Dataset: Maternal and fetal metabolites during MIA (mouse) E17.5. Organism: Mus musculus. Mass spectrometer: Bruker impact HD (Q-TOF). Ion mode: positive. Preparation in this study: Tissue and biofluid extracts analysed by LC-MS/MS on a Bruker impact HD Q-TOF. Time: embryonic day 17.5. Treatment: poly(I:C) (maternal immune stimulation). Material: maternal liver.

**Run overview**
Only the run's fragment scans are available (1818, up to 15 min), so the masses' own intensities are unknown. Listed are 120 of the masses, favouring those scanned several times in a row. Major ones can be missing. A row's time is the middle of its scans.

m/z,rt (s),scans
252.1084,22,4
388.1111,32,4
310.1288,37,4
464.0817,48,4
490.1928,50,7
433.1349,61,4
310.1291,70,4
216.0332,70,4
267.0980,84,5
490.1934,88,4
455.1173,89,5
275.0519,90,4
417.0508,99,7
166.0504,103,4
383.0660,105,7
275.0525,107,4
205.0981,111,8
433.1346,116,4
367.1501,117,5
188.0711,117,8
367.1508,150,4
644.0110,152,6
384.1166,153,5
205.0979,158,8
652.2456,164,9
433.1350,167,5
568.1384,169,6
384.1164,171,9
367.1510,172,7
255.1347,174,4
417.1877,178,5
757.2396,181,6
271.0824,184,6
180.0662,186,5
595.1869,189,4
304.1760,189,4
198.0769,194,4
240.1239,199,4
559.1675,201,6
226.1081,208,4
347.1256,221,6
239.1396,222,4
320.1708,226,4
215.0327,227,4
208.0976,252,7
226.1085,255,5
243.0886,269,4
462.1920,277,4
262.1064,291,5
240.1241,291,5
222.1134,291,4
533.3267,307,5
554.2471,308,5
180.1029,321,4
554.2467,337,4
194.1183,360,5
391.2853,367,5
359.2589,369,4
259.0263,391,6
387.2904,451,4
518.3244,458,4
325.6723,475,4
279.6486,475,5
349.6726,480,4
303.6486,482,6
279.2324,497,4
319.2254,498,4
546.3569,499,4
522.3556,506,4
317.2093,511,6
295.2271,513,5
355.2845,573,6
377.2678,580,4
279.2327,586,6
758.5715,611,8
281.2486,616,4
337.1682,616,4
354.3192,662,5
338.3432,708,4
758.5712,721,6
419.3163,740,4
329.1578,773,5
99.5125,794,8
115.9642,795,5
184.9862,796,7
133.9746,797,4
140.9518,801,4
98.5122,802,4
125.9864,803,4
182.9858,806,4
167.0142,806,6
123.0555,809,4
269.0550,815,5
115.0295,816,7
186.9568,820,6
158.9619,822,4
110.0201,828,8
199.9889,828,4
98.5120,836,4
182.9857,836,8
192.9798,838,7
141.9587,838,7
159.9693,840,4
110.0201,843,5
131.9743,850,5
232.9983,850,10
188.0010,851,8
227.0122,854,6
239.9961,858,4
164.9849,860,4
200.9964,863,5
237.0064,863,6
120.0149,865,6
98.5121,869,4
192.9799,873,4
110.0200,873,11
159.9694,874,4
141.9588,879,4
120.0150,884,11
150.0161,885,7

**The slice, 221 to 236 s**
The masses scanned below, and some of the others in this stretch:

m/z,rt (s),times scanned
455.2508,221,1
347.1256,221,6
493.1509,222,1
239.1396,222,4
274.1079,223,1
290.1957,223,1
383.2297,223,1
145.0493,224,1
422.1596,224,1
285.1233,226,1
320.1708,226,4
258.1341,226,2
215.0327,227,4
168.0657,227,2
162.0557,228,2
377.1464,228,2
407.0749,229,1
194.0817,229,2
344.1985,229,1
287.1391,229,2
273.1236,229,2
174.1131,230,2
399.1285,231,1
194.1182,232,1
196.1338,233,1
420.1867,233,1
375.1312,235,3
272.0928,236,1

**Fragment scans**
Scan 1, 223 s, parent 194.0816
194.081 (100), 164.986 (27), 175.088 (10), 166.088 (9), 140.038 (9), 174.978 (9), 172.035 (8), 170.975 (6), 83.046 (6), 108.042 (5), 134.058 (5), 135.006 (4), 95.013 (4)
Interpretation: Mass differences fit CO to 166.088. The ion is C10H12NO3+. This scan alone may not settle the call.

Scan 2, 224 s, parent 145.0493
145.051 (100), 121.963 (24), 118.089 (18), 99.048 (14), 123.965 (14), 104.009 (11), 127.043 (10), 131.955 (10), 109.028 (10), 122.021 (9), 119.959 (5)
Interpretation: Mass differences fit 2 H2O to 109.028. The ion is C6H9O4+.

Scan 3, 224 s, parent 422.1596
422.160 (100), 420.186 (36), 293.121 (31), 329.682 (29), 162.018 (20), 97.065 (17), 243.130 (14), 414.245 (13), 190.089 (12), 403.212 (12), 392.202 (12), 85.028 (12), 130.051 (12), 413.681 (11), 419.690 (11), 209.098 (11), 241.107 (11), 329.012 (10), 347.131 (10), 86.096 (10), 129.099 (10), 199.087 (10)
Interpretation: Low-mass fragments fit 130.051 C5H8NO3+, 86.096 C5H12N+. Possible markers: 86.096 (leucine or isoleucine immonium). No confident formula. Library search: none.

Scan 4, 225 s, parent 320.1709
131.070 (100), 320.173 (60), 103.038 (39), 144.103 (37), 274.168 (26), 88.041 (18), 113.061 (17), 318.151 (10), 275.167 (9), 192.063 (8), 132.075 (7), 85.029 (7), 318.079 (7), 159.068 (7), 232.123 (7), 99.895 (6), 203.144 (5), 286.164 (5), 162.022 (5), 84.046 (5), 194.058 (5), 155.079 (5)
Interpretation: Low-mass fragments fit 144.103 C7H14NO2+, 113.061 C6H9O2+, 103.038 C4H7O3+, 85.029 C4H5O2+. No confident formula. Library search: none.

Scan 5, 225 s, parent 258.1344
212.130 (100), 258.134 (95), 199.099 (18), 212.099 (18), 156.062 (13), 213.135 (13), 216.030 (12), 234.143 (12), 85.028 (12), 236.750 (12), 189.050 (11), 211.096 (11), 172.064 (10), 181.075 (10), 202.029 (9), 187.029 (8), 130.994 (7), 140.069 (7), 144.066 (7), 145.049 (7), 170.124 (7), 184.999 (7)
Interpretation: Mass differences fit CH2O2 to 212.130. Best ion formula, uncertain: C12H20NO5+. (p = 0.80)

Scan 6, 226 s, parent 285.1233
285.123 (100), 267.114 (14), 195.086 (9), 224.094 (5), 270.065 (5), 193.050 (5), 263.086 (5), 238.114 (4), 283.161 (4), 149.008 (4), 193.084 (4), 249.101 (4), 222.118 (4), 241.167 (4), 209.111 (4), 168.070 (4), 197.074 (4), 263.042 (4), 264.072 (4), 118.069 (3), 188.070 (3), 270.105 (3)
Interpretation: Mass differences fit H2O to 267.114. Likely formula C16H16N2O3 ([M+H]+, ion C16H17N2O3+).

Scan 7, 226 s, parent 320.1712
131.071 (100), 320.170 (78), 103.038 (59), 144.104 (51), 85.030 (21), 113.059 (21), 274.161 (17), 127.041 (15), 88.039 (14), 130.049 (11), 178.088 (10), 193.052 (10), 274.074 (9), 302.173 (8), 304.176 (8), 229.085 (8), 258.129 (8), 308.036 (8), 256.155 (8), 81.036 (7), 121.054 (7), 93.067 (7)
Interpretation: Low-mass fragments fit 103.038 C4H7O3+, 88.039 C3H6NO2+, 85.030 C4H5O2+. No confident formula. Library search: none.

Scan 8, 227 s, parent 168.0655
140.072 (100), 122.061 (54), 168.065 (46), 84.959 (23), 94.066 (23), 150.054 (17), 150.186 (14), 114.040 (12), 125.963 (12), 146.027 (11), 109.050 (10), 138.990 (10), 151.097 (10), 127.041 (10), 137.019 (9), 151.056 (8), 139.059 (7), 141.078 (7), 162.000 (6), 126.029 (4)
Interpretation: Mass differences fit H2O to 150.054. Likely formula C8H9NO3 ([M+H]+, ion C8H10NO3+).

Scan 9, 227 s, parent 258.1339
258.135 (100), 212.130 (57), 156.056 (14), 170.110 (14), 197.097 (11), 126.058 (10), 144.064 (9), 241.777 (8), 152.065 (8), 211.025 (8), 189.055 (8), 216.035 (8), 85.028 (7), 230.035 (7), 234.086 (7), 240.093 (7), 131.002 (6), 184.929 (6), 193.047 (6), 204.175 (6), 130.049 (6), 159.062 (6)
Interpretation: Mass differences fit CH2O2 to 212.130. Best ion formula, uncertain: C12H20NO5+.

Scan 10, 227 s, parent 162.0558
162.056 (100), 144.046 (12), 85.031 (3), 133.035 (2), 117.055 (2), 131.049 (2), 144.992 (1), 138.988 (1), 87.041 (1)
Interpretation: Mass differences fit H2O to 144.046. The ion is C9H8NO2+. This scan alone may not settle the call.

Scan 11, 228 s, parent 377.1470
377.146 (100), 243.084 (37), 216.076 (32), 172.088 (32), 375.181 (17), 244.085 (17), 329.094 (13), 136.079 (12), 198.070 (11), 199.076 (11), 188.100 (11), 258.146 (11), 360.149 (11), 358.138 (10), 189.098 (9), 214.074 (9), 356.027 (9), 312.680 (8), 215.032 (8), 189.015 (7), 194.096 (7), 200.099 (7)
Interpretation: Tentatively Riboflavin, Cc1cc2nc3c(=O)[nH]c(=O)nc-3n(CC(O)C(O)C(O)CO)c2cc1C (C17H20N4O6, [M+H]+). (p = 0.58). Class: Pteridines and derivatives.
Chance of each structure for C17H20N4O6 [M+H]+:
0.58 Riboflavin, Cc1cc2nc3c(=O)[nH]c(=O)nc-3n(CC(O)C(O)C(O)CO)c2cc1C
0.10 Cc1ccc2c(nc3c(=O)[nH]c(=O)nc-3n2CC(O)C(O)C(O)CO)c1C
0.32 not listed

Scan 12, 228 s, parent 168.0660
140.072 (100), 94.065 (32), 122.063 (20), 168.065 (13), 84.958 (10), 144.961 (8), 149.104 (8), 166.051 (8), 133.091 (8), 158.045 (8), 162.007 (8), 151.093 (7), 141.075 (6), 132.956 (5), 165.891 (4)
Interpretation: Likely formula C8H9NO3 ([M+H]+, ion C8H10NO3+). (p = 0.97)

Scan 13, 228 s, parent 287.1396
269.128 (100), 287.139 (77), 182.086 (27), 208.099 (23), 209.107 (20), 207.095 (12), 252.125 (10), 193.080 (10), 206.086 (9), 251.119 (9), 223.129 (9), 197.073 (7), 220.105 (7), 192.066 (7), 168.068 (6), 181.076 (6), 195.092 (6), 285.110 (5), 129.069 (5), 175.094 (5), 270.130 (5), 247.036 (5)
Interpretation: Likely formula C16H18N2O3 ([M+H]+, ion C16H19N2O3+). (p = 0.94). Class: Harmala alkaloids.
Chance of each structure for C16H18N2O3 [M+H]+:
0.07 5-(9H-pyrido[3,4-b]indol-1-yl)pentane-1,2,5-triol, OCC(O)CCC(O)c1nccc2c1[nH]c1ccccc12 (in silico)
0.05 CC(C(O)CO)C(O)c1nccc2c1[nH]c1ccccc12 (in silico)
0.03 OCC(O)C(O)CCc1nccc2c1[nH]c1ccccc12 (in silico)
0.85 not listed

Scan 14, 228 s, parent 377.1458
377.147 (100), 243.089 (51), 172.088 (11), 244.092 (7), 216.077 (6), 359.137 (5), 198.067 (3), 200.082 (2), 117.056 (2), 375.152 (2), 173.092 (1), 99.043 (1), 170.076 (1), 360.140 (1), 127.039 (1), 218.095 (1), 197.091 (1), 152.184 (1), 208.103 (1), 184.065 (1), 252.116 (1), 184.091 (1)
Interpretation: C17H20N4O6, [M+H]+: Riboflavin or an isomer (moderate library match). Cc1cc2nc3c(=O)[nH]c(=O)nc-3n(CC(O)C(O)C(O)CO)c2cc1C. Compound class: Organoheterocyclic compounds / Pteridines and derivatives.

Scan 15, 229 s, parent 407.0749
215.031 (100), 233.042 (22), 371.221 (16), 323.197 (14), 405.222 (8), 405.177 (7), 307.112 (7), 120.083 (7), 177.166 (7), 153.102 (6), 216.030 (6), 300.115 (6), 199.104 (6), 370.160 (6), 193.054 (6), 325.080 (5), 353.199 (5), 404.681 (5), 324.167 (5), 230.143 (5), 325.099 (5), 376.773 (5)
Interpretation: Best ion formula, uncertain: C20H16NaO8+. (p = 0.50)

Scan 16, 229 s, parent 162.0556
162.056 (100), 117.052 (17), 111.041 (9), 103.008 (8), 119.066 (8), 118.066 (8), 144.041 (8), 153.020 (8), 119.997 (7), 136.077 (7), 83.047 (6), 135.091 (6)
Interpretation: Mass differences fit CO2 to 118.066. The ion is C9H8NO2+.

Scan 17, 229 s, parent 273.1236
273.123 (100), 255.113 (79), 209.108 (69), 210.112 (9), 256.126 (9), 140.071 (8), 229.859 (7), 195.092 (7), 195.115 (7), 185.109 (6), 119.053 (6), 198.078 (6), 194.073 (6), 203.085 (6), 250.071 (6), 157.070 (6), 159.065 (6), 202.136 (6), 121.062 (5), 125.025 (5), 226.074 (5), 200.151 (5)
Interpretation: Likely formula C15H16N2O3 ([M+H]+, ion C15H17N2O3+). (p = 0.87).
Chance of each structure for C15H16N2O3 [M+H]+:
0.14 2-morpholin-4-yl-5-pyrrol-1-ylbenzoic acid, O=C(O)c1cc(-n2cccc2)ccc1N1CCOCC1
0.86 not listed

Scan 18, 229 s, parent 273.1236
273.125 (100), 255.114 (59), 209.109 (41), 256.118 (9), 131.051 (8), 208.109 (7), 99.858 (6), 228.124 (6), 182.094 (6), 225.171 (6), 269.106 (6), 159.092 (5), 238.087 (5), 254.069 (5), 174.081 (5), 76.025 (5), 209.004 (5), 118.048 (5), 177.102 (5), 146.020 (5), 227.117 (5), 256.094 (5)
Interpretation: Mass differences fit H2O to 255.114, CH2O2 + H2O to 209.109. Likely formula C15H16N2O3 ([M+H]+, ion C15H17N2O3+). (p = 0.89)

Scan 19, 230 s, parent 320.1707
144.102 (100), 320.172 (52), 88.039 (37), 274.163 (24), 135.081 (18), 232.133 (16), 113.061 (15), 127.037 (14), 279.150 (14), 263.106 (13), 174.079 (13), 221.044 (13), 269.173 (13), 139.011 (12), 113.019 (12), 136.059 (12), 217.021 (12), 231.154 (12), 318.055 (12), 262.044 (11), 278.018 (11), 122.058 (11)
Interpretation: Low-mass fragments fit 113.061 C6H9O2+, 88.039 C3H6NO2+. No confident formula. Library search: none.

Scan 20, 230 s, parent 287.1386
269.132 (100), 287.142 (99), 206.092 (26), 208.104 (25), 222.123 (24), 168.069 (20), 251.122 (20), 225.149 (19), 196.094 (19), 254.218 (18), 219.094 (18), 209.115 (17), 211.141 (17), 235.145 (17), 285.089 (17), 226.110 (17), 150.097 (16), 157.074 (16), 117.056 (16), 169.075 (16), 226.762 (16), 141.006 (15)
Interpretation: Best ion formula, uncertain: C16H19N2O3+.

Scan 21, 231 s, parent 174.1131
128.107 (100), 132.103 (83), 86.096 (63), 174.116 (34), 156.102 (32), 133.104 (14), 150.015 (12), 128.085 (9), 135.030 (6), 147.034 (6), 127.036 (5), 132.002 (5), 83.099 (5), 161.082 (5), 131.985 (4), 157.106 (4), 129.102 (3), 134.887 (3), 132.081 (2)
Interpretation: [M+H]+, C8H15NO3, CC(=O)NC(CC(C)C)C(=O)O, N-acetyl-l-leucine [level 2] Regioisomers cannot be ruled out by MS2. Belongs to Carboxylic acids and derivatives.

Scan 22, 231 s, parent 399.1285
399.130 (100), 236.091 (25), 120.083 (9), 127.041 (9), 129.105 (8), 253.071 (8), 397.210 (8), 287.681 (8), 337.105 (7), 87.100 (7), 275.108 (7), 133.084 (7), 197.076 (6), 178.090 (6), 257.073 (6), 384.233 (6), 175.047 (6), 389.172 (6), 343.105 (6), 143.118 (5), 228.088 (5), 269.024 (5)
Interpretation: Appears at about the same time as scan 11, and together they fit one molecule, C17H20N4O6, as [M+H]+ there and [M+Na]+ here. Mass differences fit C6H10O4 to 253.071. Likely Riboflavin, Cc1cc2nc3c(=O)[nH]c(=O)nc-3n(CC(O)C(O)C(O)CO)c2cc1C (C17H20N4O6, [M+Na]+). (p = 0.87) Class: Pteridines and derivatives. Another ion of the same compound would help confirm this.

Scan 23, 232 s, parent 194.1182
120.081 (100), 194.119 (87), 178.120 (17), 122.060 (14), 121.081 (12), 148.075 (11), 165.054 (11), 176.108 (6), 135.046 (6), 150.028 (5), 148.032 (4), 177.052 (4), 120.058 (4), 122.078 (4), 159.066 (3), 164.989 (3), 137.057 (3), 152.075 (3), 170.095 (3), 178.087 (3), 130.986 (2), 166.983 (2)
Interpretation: Likely formula C11H15NO2 ([M+H]+, ion C11H16NO2+). (p = 0.97)

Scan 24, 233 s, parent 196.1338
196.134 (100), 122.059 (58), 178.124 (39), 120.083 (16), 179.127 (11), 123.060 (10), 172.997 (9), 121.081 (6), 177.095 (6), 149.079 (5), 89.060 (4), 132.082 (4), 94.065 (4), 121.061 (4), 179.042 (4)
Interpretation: Mass differences fit H2O to 178.124. Best ion formula, uncertain: C11H18NO2+. This scan alone may not settle the call. (p = 0.80)

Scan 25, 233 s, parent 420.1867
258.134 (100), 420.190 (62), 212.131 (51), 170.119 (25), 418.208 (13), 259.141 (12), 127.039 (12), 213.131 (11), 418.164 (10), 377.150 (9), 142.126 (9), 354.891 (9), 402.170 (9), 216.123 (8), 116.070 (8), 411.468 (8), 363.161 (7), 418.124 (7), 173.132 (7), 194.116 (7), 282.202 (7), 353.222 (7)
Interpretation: Mass differences fit C6H10O5 to 258.134. Low-mass fragments fit 170.119 C9H16NO2+, 116.070 C5H10NO2+. No confident formula. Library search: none.

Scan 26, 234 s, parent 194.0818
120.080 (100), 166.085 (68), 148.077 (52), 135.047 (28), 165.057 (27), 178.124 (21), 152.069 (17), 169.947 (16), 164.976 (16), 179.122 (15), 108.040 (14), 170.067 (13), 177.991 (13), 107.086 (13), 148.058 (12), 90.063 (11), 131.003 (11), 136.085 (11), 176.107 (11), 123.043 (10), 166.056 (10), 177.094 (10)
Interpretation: Mass differences fit CH2O2 to 148.077. Likely formula C10H11NO3 ([M+H]+, ion C10H12NO3+).

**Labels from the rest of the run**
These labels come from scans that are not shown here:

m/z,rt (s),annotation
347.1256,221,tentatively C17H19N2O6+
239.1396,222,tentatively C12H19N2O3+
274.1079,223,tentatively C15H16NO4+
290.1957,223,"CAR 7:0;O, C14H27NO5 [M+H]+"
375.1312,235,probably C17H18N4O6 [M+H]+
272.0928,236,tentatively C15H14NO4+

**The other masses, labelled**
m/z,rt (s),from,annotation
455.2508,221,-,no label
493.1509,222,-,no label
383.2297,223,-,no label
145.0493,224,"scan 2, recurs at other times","probably C6H9O4+ (perhaps background, or a peak's tail)"
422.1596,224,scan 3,no label
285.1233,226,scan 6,probably C16H16N2O3 [M+H]+
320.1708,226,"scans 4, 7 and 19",no label
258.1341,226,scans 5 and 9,tentatively C12H20NO5+
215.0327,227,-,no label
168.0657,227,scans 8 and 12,probably C8H9NO3 [M+H]+
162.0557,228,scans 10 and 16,probably C9H8NO2+
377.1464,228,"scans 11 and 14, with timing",probably [M+H]+ of the molecule that gives 399.1285 (likely Riboflavin)
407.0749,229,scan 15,tentatively C20H16NaO8+
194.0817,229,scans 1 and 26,probably C10H11NO3 [M+H]+
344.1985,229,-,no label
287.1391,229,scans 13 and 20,probably C16H18N2O3 [M+H]+
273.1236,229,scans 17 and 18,probably C15H16N2O3 [M+H]+
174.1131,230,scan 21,"putatively N-acetyl-l-leucine or an isomer, C8H15NO3 [M+H]+"
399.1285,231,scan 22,"likely Riboflavin, C17H20N4O6 [M+Na]+"
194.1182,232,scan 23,probably C11H15NO2 [M+H]+
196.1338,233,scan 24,tentatively C11H18NO2+
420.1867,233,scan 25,no label

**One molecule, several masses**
- At 231 s, 2 masses probably come from one molecule, likely Riboflavin (C17H20N4O6): 399.1285 [M+Na]+ and 377.1464 [M+H]+.